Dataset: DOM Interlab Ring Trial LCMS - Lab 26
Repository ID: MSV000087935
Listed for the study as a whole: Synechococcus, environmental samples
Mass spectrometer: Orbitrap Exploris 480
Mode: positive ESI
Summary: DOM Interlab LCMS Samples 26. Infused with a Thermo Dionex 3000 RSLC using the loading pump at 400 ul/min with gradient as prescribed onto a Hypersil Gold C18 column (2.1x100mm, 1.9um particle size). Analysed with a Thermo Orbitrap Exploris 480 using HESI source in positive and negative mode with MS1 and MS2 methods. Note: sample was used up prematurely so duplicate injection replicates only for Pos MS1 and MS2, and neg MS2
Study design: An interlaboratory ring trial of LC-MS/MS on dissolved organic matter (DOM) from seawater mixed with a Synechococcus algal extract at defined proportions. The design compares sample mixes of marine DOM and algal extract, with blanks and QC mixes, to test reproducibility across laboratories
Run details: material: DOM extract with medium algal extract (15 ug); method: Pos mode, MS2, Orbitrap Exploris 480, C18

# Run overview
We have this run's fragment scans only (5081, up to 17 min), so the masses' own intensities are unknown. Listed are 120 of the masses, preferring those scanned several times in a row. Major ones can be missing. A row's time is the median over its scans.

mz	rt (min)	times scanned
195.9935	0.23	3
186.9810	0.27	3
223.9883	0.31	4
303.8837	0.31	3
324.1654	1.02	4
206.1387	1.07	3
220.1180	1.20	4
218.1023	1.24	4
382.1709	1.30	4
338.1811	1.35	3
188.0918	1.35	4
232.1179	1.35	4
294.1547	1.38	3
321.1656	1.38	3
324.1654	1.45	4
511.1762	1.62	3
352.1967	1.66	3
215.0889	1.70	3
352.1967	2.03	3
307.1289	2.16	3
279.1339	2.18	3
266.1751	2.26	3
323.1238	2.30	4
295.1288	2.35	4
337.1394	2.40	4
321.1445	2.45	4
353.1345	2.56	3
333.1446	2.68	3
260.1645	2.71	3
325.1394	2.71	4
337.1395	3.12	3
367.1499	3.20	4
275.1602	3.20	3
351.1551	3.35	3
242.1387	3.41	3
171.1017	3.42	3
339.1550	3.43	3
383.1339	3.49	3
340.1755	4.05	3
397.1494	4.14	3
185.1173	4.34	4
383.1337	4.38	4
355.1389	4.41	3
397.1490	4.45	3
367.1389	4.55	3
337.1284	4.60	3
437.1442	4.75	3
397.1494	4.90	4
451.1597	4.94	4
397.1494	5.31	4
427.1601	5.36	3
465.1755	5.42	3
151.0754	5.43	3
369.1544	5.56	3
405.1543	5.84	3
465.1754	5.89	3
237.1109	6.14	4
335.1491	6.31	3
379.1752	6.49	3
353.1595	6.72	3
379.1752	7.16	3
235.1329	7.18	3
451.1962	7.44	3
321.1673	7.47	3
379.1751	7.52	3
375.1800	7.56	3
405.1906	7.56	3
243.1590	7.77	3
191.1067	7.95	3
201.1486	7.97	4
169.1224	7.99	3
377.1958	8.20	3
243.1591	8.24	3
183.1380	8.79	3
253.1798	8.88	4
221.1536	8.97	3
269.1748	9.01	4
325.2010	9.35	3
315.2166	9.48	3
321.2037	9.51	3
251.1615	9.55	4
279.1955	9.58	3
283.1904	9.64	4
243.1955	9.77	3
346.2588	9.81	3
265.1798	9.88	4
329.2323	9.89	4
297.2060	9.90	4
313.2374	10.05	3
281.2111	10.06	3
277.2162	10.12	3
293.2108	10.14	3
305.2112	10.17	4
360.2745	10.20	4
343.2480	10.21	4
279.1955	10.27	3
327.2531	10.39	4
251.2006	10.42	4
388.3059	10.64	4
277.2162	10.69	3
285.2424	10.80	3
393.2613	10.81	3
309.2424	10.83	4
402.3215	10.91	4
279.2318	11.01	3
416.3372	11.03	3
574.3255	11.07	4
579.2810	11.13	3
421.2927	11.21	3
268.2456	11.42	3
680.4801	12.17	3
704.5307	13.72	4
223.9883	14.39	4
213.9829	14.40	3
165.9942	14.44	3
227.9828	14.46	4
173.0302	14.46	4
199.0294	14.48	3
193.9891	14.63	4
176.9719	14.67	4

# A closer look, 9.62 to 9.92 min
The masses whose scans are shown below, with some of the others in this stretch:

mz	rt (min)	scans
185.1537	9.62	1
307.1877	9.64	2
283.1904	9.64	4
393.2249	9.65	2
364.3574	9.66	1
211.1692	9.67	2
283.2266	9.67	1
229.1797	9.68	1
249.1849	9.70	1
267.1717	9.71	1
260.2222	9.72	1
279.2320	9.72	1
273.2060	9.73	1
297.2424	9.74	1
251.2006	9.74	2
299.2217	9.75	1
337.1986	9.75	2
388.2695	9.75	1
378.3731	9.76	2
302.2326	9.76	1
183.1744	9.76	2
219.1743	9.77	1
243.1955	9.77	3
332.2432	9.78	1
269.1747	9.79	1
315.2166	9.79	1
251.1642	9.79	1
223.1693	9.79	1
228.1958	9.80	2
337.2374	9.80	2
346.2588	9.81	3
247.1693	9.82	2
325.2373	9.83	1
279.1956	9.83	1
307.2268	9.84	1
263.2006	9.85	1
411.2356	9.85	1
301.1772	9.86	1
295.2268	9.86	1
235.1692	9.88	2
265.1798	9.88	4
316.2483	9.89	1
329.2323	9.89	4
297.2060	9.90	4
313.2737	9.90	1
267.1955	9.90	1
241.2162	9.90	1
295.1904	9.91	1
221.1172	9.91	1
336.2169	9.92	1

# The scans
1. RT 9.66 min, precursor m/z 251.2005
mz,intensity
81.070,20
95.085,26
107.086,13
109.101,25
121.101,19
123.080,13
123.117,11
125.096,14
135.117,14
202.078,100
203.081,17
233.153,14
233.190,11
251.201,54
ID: Ion C16H27O2+, likely [M+H]+ of C16H26O2; structure open.
Possible structures for C16H26O2 [M+H]+ (probability): 5% Sclareolide, CC1(C)CCCC2(C)C1CCC1(C)OC(=O)CC12 | 95% other
Peak formulas, by exact mass: m/z 251.201 precursor | m/z 233.190 C16H25O+ (H2O lost) | m/z 135.117 C10H15+ | m/z 125.096 C8H13O+ | m/z 123.117 C9H15+ | m/z 123.080 C8H11O+ | m/z 121.101 C9H13+ | m/z 109.101 C8H13+ | m/z 107.086 C8H11+ | m/z 95.085 C7H11+ | m/z 81.070 C6H9+

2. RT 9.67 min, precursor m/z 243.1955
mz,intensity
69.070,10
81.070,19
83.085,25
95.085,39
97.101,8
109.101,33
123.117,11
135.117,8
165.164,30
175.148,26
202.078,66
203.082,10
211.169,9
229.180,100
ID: Ion C14H27O3+, likely [M+H]+ of C14H26O3; structure open.
Possible structures for C14H26O3 [M+H]+ (probability): 13% methyl 11-oxotridecanoate, CCC(=O)CCCCCCCCCC(=O)OC | 87% other
Peak formulas, by exact mass: m/z 229.180 C13H25O3+ (CH2 lost) | m/z 211.169 C13H23O2+ (CH4O lost) | m/z 175.148 C13H19+ | m/z 165.164 C12H21+ (C2H6O3 lost) | m/z 123.117 C9H15+ | m/z 109.101 C8H13+ | m/z 97.101 C7H13+ | m/z 95.085 C7H11+ | m/z 83.085 C6H11+ | m/z 81.070 C6H9+ | m/z 69.070 C5H9+

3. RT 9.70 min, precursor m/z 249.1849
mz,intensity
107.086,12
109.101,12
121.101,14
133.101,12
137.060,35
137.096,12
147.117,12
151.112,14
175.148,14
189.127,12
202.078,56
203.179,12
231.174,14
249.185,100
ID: Ion formula C16H25O2+; adduct and structure open.
Peak formulas, by exact mass: m/z 249.185 precursor | m/z 231.174 C16H23O+ (H2O lost) | m/z 203.179 C15H23+ (CH2O2 lost) | m/z 189.127 C13H17O+ (C3H8O lost) | m/z 175.148 C13H19+ (C3H6O2 lost) | m/z 151.112 C10H15O+ (C6H10O lost) | m/z 147.117 C11H15+ | m/z 137.096 C9H13O+ | m/z 137.060 C8H9O2+ | m/z 133.101 C10H13+ | m/z 121.101 C9H13+ | m/z 109.101 C8H13+ | m/z 107.086 C8H11+

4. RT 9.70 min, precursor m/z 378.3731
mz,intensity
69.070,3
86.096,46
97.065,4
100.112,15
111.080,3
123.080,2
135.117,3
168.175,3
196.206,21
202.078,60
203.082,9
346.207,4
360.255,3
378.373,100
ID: Ion formula C25H48NO+; adduct and structure open.
Peak formulas, by exact mass: m/z 378.373 precursor | m/z 196.206 C13H26N+ | m/z 168.175 C11H22N+ | m/z 135.117 C10H15+ | m/z 111.080 C7H11O+ | m/z 100.112 C6H14N+ | m/z 97.065 C6H9O+ | m/z 86.096 C5H12N+ | m/z 69.070 C5H9+

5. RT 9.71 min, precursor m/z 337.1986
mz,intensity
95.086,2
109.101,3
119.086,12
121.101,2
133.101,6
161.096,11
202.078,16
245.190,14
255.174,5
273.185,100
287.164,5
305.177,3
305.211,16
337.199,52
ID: Tentative composition C17H30NaO5+. Another ion of the same compound would help confirm this.

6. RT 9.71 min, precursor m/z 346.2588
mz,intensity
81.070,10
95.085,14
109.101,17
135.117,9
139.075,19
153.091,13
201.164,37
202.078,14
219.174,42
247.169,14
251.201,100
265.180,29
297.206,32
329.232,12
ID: Ion formula C18H36NO5+; adduct and structure open.
Peak formulas, by exact mass: m/z 329.232 C18H33O5+ (NH3 lost) | m/z 297.206 C17H29O4+ | m/z 265.180 C16H25O3+ | m/z 251.201 C16H27O2+ | m/z 247.169 C16H23O2+ | m/z 219.174 C15H23O+ | m/z 201.164 C15H21+ | m/z 153.091 C9H13O2+ | m/z 139.075 C8H11O2+ | m/z 135.117 C10H15+ | m/z 109.101 C8H13+ | m/z 95.085 C7H11+ | m/z 81.070 C6H9+

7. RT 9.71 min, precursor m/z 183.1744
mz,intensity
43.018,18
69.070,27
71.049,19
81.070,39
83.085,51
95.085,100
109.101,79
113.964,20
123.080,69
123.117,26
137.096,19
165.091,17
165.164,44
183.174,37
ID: Ion C12H23O+, likely [M+H]+ of C12H22O; structure open.
Peak formulas, by exact mass: m/z 183.174 precursor | m/z 165.164 C12H21+ (H2O lost) | m/z 123.117 C9H15+ (C3H8O lost) | m/z 109.101 C8H13+ (C4H10O lost) | m/z 95.085 C7H11+ (C5H12O lost) | m/z 83.085 C6H11+ | m/z 81.070 C6H9+ | m/z 71.049 C4H7O+ | m/z 69.070 C5H9+ | m/z 43.018 C2H3O+

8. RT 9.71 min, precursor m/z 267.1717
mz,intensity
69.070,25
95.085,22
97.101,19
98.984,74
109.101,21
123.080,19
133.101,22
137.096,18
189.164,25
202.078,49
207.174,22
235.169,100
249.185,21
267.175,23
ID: Ion formula C12H28O4P+; adduct and structure open. A better scan would help confirm this.
Peak formulas, by exact mass: m/z 267.175 precursor | m/z 137.096 C9H13O+ | m/z 133.101 C10H13+ | m/z 123.080 C8H11O+ | m/z 109.101 C8H13+ | m/z 98.984 H4O4P+ | m/z 97.101 C7H13+ | m/z 95.085 C7H11+ | m/z 69.070 C5H9+

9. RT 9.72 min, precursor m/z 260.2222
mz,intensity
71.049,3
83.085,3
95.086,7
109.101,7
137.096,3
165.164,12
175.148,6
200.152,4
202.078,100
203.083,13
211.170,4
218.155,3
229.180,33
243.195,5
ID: Appears at about the same time as scan 2, and together they fit one molecule, C14H26O3, as [M+H]+ there and [M+NH4]+ here. So this ion is probably C14H30NO3+.

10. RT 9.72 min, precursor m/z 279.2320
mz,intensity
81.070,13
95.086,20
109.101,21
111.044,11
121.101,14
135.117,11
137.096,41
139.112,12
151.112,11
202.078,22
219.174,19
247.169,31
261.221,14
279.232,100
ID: Ion formula C18H31O2+; adduct and structure open.
Peak formulas, by exact mass: m/z 279.232 precursor | m/z 261.221 C18H29O+ (H2O lost) | m/z 219.174 C15H23O+ (C3H8O lost) | m/z 151.112 C10H15O+ | m/z 139.112 C9H15O+ | m/z 137.096 C9H13O+ | m/z 135.117 C10H15+ | m/z 121.101 C9H13+ | m/z 111.044 C6H7O2+ | m/z 109.101 C8H13+ | m/z 95.086 C7H11+ | m/z 81.070 C6H9+

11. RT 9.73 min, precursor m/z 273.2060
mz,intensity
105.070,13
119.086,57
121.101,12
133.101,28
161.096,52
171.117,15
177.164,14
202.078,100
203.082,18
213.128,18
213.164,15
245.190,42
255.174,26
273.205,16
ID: Ion C15H29O4+, likely [M+H]+ of C15H28O4; structure open.

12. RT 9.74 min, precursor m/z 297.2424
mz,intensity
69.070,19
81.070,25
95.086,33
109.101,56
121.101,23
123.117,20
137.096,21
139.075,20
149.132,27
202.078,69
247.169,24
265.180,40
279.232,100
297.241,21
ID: Ion formula C18H33O3+; adduct and structure open.
Peak formulas, by exact mass: m/z 297.241 precursor | m/z 279.232 C18H31O2+ (H2O lost) | m/z 149.132 C11H17+ | m/z 139.075 C8H11O2+ | m/z 137.096 C9H13O+ | m/z 123.117 C9H15+ | m/z 121.101 C9H13+ | m/z 109.101 C8H13+ | m/z 95.086 C7H11+ | m/z 81.070 C6H9+ | m/z 69.070 C5H9+

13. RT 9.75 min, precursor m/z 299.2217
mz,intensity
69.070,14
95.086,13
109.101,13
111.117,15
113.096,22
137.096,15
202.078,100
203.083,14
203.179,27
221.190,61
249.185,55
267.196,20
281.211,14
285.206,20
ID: Ion C17H31O4+, likely [M+H]+ of C17H30O4; structure open.
Peak formulas, by exact mass: m/z 285.206 C16H29O4+ (CH2 lost) | m/z 281.211 C17H29O3+ (H2O lost) | m/z 267.196 C16H27O3+ (CH4O lost) | m/z 249.185 C16H25O2+ | m/z 221.190 C15H25O+ (C2H6O3 lost) | m/z 203.179 C15H23+ | m/z 137.096 C9H13O+ | m/z 113.096 C7H13O+ | m/z 111.117 C8H15+ | m/z 109.101 C8H13+ | m/z 95.086 C7H11+ | m/z 69.070 C5H9+

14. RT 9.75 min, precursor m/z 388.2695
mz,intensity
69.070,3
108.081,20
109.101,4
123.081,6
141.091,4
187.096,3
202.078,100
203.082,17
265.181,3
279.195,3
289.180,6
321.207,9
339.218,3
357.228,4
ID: By mass alone: 123.081 C8H11O+, 108.081 C7H10N+.

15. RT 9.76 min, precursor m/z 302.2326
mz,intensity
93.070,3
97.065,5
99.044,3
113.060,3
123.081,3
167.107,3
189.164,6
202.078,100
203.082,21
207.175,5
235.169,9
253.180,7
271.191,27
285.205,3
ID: Ion C16H32NO4+, likely [M+NH4]+ of C16H28O4; structure open. Much of the strong signal is not assigned to this ion.

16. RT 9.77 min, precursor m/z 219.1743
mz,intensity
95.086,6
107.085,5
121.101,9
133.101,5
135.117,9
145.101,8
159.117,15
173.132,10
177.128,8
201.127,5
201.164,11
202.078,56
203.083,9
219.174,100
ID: Ion formula C15H23O+; adduct and structure open.
Peak formulas, by exact mass: m/z 219.174 precursor | m/z 201.164 C15H21+ (H2O lost) | m/z 177.128 C12H17O+ (C3H6 lost) | m/z 173.132 C13H17+ (C2H6O lost) | m/z 159.117 C12H15+ (C3H8O lost) | m/z 145.101 C11H13+ (C4H10O lost) | m/z 135.117 C10H15+ (C5H8O lost) | m/z 133.101 C10H13+ (C5H10O lost) | m/z 121.101 C9H13+ (C6H10O lost) | m/z 107.085 C8H11+ | m/z 95.086 C7H11+

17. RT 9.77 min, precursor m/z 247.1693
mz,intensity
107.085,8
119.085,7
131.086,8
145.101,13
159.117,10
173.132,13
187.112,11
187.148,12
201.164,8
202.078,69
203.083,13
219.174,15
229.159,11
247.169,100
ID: Ion formula C16H23O2+; adduct and structure open.
Peak formulas, by exact mass: m/z 247.169 precursor | m/z 229.159 C16H21O+ (H2O lost) | m/z 219.174 C15H23O+ (CO lost) | m/z 201.164 C15H21+ (CH2O2 lost) | m/z 187.148 C14H19+ (C2H4O2 lost) | m/z 187.112 C13H15O+ (C3H8O lost) | m/z 173.132 C13H17+ (C3H6O2 lost) | m/z 159.117 C12H15+ (C4H8O2 lost) | m/z 145.101 C11H13+ | m/z 131.086 C10H11+ | m/z 119.085 C9H11+ | m/z 107.085 C8H11+

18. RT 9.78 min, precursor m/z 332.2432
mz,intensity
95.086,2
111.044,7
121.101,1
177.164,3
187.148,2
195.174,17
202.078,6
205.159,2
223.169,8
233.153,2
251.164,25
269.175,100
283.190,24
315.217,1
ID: Ion formula C17H34NO5+; adduct and structure open.
Peak formulas, by exact mass: m/z 283.190 C16H27O4+ | m/z 269.175 C15H25O4+ | m/z 251.164 C15H23O3+ | m/z 223.169 C14H23O2+ | m/z 195.174 C13H23O+ | m/z 111.044 C6H7O2+

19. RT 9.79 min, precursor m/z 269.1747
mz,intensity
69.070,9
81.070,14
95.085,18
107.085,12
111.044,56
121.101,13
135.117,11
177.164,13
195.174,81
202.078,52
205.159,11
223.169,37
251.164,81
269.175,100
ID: Ion formula C15H25O4+; adduct and structure open.
Peak formulas, by exact mass: m/z 269.175 precursor | m/z 251.164 C15H23O3+ (H2O lost) | m/z 223.169 C14H23O2+ (CH2O2 lost) | m/z 205.159 C14H21O+ (CH2O2 + H2O lost) | m/z 195.174 C13H23O+ (C2H2O3 lost) | m/z 177.164 C13H21+ (C2H4O4 lost) | m/z 135.117 C10H15+ | m/z 121.101 C9H13+ | m/z 111.044 C6H7O2+ | m/z 107.085 C8H11+ | m/z 95.085 C7H11+ | m/z 81.070 C6H9+ | m/z 69.070 C5H9+

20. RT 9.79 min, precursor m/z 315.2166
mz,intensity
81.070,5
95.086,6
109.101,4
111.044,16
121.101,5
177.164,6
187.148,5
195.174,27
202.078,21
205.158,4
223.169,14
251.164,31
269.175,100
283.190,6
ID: Ion C17H31O5+, likely [M+H]+ of C17H30O5; structure open.
Peak formulas, by exact mass: m/z 283.190 C16H27O4+ (CH4O lost) | m/z 269.175 C15H25O4+ (C2H6O lost) | m/z 251.164 C15H23O3+ | m/z 223.169 C14H23O2+ (C3H8O3 lost) | m/z 195.174 C13H23O+ | m/z 187.148 C14H19+ | m/z 177.164 C13H21+ | m/z 121.101 C9H13+ | m/z 111.044 C6H7O2+ | m/z 95.086 C7H11+ | m/z 81.070 C6H9+

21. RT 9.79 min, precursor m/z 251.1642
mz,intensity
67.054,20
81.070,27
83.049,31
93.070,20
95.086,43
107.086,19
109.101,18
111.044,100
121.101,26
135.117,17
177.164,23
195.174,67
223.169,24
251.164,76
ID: Ion formula C15H23O3+; adduct and structure open.
Peak formulas, by exact mass: m/z 251.164 precursor | m/z 223.169 C14H23O2+ (CO lost) | m/z 195.174 C13H23O+ (C2O2 lost) | m/z 177.164 C13H21+ (C2H2O3 lost) | m/z 135.117 C10H15+ | m/z 121.101 C9H13+ | m/z 111.044 C6H7O2+ | m/z 109.101 C8H13+ | m/z 107.086 C8H11+ | m/z 95.086 C7H11+ | m/z 93.070 C7H9+ | m/z 83.049 C5H7O+ | m/z 81.070 C6H9+ | m/z 67.054 C5H7+

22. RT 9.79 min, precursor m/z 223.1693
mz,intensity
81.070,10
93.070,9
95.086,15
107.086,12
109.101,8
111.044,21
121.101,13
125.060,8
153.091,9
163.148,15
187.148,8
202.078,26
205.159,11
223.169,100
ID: Ion formula C14H23O2+; adduct and structure open.
Peak formulas, by exact mass: m/z 223.169 precursor | m/z 205.159 C14H21O+ (H2O lost) | m/z 187.148 C14H19+ (2 H2O lost) | m/z 163.148 C12H19+ (C2H4O2 lost) | m/z 153.091 C9H13O2+ (C5H10 lost) | m/z 125.060 C7H9O2+ (C7H14 lost) | m/z 121.101 C9H13+ | m/z 111.044 C6H7O2+ | m/z 109.101 C8H13+ | m/z 107.086 C8H11+ | m/z 95.086 C7H11+ | m/z 93.070 C7H9+ | m/z 81.070 C6H9+

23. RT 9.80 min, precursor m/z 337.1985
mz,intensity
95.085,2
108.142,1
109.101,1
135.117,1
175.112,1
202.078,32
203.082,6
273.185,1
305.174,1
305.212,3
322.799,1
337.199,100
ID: Appears at about the same time as scan 20, and together they fit one molecule, C17H30O5, as [M+H]+ there and [M+Na]+ here. So this ion is probably C17H30NaO5+.

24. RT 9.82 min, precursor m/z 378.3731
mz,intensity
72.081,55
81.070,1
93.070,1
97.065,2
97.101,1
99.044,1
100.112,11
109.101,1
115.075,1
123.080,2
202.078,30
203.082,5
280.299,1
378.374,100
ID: Ion C25H48NO+, likely [M+H]+ of C25H47NO; structure open.
Peak formulas, by exact mass: m/z 378.374 precursor | m/z 100.112 C6H14N+ | m/z 72.081 C4H10N+

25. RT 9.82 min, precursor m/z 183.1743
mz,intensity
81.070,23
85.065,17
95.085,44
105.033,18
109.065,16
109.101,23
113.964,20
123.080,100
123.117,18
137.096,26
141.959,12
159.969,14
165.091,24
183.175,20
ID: Ion C12H23O+, likely [M+H]+ of C12H22O; structure open.

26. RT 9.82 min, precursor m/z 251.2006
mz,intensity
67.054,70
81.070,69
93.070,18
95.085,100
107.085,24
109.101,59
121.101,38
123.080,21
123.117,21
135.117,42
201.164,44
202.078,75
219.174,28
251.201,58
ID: Ion C16H27O2+, likely [M+H]+ of C16H26O2; structure open.
Possible structures for C16H26O2 [M+H]+ (probability): 5% Sclareolide, CC1(C)CCCC2(C)C1CCC1(C)OC(=O)CC12 | 95% other
Peak formulas, by exact mass: m/z 251.201 precursor | m/z 219.174 C15H23O+ (CH4O lost) | m/z 201.164 C15H21+ | m/z 135.117 C10H15+ | m/z 123.117 C9H15+ | m/z 123.080 C8H11O+ | m/z 121.101 C9H13+ | m/z 109.101 C8H13+ | m/z 107.085 C8H11+ | m/z 95.085 C7H11+ | m/z 93.070 C7H9+ | m/z 81.070 C6H9+ | m/z 67.054 C5H7+

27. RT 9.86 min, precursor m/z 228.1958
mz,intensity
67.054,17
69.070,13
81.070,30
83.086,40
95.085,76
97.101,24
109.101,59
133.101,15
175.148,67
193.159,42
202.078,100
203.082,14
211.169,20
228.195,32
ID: Ion formula C13H26NO2+; adduct and structure open.
Peak formulas, by exact mass: m/z 228.195 precursor | m/z 211.169 C13H23O2+ (NH3 lost) | m/z 193.159 C13H21O+ (H2O + NH3 lost) | m/z 175.148 C13H19+ (2 H2O + NH3 lost) | m/z 133.101 C10H13+ | m/z 109.101 C8H13+ | m/z 97.101 C7H13+ | m/z 95.085 C7H11+ | m/z 83.086 C6H11+ | m/z 81.070 C6H9+ | m/z 69.070 C5H9+ | m/z 67.054 C5H7+

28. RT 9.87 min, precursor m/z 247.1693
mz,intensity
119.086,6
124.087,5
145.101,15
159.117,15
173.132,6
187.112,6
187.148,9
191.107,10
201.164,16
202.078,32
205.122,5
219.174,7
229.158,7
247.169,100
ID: Ion formula C16H23O2+; adduct and structure open.
Peak formulas, by exact mass: m/z 247.169 precursor | m/z 229.158 C16H21O+ (H2O lost) | m/z 219.174 C15H23O+ (CO lost) | m/z 205.122 C13H17O2+ (C3H6 lost) | m/z 201.164 C15H21+ (CH2O2 lost) | m/z 191.107 C12H15O2+ (C4H8 lost) | m/z 187.148 C14H19+ (C2H4O2 lost) | m/z 187.112 C13H15O+ (C3H8O lost) | m/z 173.132 C13H17+ (C3H6O2 lost) | m/z 159.117 C12H15+ (C4H8O2 lost) | m/z 145.101 C11H13+ | m/z 119.086 C9H11+

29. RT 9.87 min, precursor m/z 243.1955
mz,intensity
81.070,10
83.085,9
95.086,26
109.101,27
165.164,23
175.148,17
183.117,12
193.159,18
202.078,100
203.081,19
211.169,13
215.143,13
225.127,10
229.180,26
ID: Ion C14H27O3+, likely [M+H]+ of C14H26O3; structure open.
Peak formulas, by exact mass: m/z 229.180 C13H25O3+ (CH2 lost) | m/z 211.169 C13H23O2+ (CH4O lost) | m/z 193.159 C13H21O+ | m/z 175.148 C13H19+ | m/z 165.164 C12H21+ (C2H6O3 lost) | m/z 109.101 C8H13+ | m/z 95.086 C7H11+ | m/z 83.085 C6H11+ | m/z 81.070 C6H9+

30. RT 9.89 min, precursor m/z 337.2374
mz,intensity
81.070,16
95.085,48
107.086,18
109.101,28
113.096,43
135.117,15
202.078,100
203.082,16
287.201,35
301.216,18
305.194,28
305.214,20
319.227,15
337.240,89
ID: Neutral losses: H2O to 319.227, 2 H2O to 301.216. By mass alone: 135.117 C10H15+, 113.096 C7H13O+, 109.101 C8H13+, 107.086 C8H11+, 95.085 C7H11+, 81.070 C6H9+.

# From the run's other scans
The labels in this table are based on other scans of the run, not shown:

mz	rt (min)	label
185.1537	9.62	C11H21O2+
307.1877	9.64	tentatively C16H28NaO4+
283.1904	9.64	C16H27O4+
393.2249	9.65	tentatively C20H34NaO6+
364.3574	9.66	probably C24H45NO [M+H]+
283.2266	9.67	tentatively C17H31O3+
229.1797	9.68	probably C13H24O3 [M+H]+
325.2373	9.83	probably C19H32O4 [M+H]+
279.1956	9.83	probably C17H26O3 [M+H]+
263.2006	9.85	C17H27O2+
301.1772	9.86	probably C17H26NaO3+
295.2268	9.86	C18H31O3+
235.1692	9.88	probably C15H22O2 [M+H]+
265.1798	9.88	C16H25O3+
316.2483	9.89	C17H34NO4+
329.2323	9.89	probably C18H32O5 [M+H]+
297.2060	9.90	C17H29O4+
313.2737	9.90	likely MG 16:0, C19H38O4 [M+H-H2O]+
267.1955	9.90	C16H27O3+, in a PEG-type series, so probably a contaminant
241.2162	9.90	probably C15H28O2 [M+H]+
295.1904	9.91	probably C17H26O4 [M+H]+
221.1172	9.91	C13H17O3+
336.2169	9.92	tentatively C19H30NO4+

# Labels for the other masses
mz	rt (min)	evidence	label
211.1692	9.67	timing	probably [M+H-H2O]+ of the molecule that gives 229.1797 (C13H24O3)
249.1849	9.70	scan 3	C16H25O2+
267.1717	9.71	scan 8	probably C12H28O4P+
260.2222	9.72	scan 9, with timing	probably [M+NH4]+ of the molecule that gives 243.1955 (C14H26O3)
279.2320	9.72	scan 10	C18H31O2+
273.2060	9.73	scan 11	probably C15H28O4 [M+H]+
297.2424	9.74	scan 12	C18H33O3+
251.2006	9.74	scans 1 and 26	probably C16H26O2 [M+H]+
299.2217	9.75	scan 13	probably C17H30O4 [M+H]+
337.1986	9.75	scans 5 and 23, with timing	probably [M+Na]+ of the molecule that gives 315.2166 (C17H30O5)
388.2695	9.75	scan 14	unlabelled
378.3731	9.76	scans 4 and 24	probably C25H47NO [M+H]+
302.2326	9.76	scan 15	probably C16H28O4 [M+NH4]+ (the spectrum may be mixed)
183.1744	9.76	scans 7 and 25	probably C12H22O [M+H]+
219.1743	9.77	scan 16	C15H23O+
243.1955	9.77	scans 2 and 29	probably C14H26O3 [M+H]+
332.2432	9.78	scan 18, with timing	probably [M+NH4]+ of the molecule that gives 315.2166 (C17H30O5)
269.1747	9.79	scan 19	C15H25O4+
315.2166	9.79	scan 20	probably C17H30O5 [M+H]+
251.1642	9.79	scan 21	C15H23O3+
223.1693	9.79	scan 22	C14H23O2+, in a PEG-type series, so probably a contaminant
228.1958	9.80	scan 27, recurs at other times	C13H26NO2+ (perhaps background, or a peak's tail)
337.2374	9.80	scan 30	unlabelled
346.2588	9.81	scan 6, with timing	probably [M+NH4]+ of the molecule that gives 329.2323 (C18H32O5)
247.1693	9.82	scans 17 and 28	C16H23O2+
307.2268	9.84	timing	probably [M+H-H2O]+ of the molecule that gives 325.2373 (C19H32O4)
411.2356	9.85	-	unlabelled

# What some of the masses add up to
- At 9.68 min, 2 masses probably come from one molecule, C13H24O3: 229.1797 [M+H]+ and 211.1692 [M+H-H2O]+.
- At 9.77 min, 2 masses probably come from one molecule, C14H26O3: 243.1955 [M+H]+ and 260.2222 [M+NH4]+.
- At 9.79 min, 3 masses probably come from one molecule, C17H30O5: 315.2166 [M+H]+, 337.1986 [M+Na]+ and 332.2432 [M+NH4]+.
- At 9.83 min, 2 masses probably come from one molecule, C19H32O4: 325.2373 [M+H]+ and 307.2268 [M+H-H2O]+.
- At 9.89 min, 2 masses probably come from one molecule, C18H32O5: 329.2323 [M+H]+ and 346.2588 [M+NH4]+.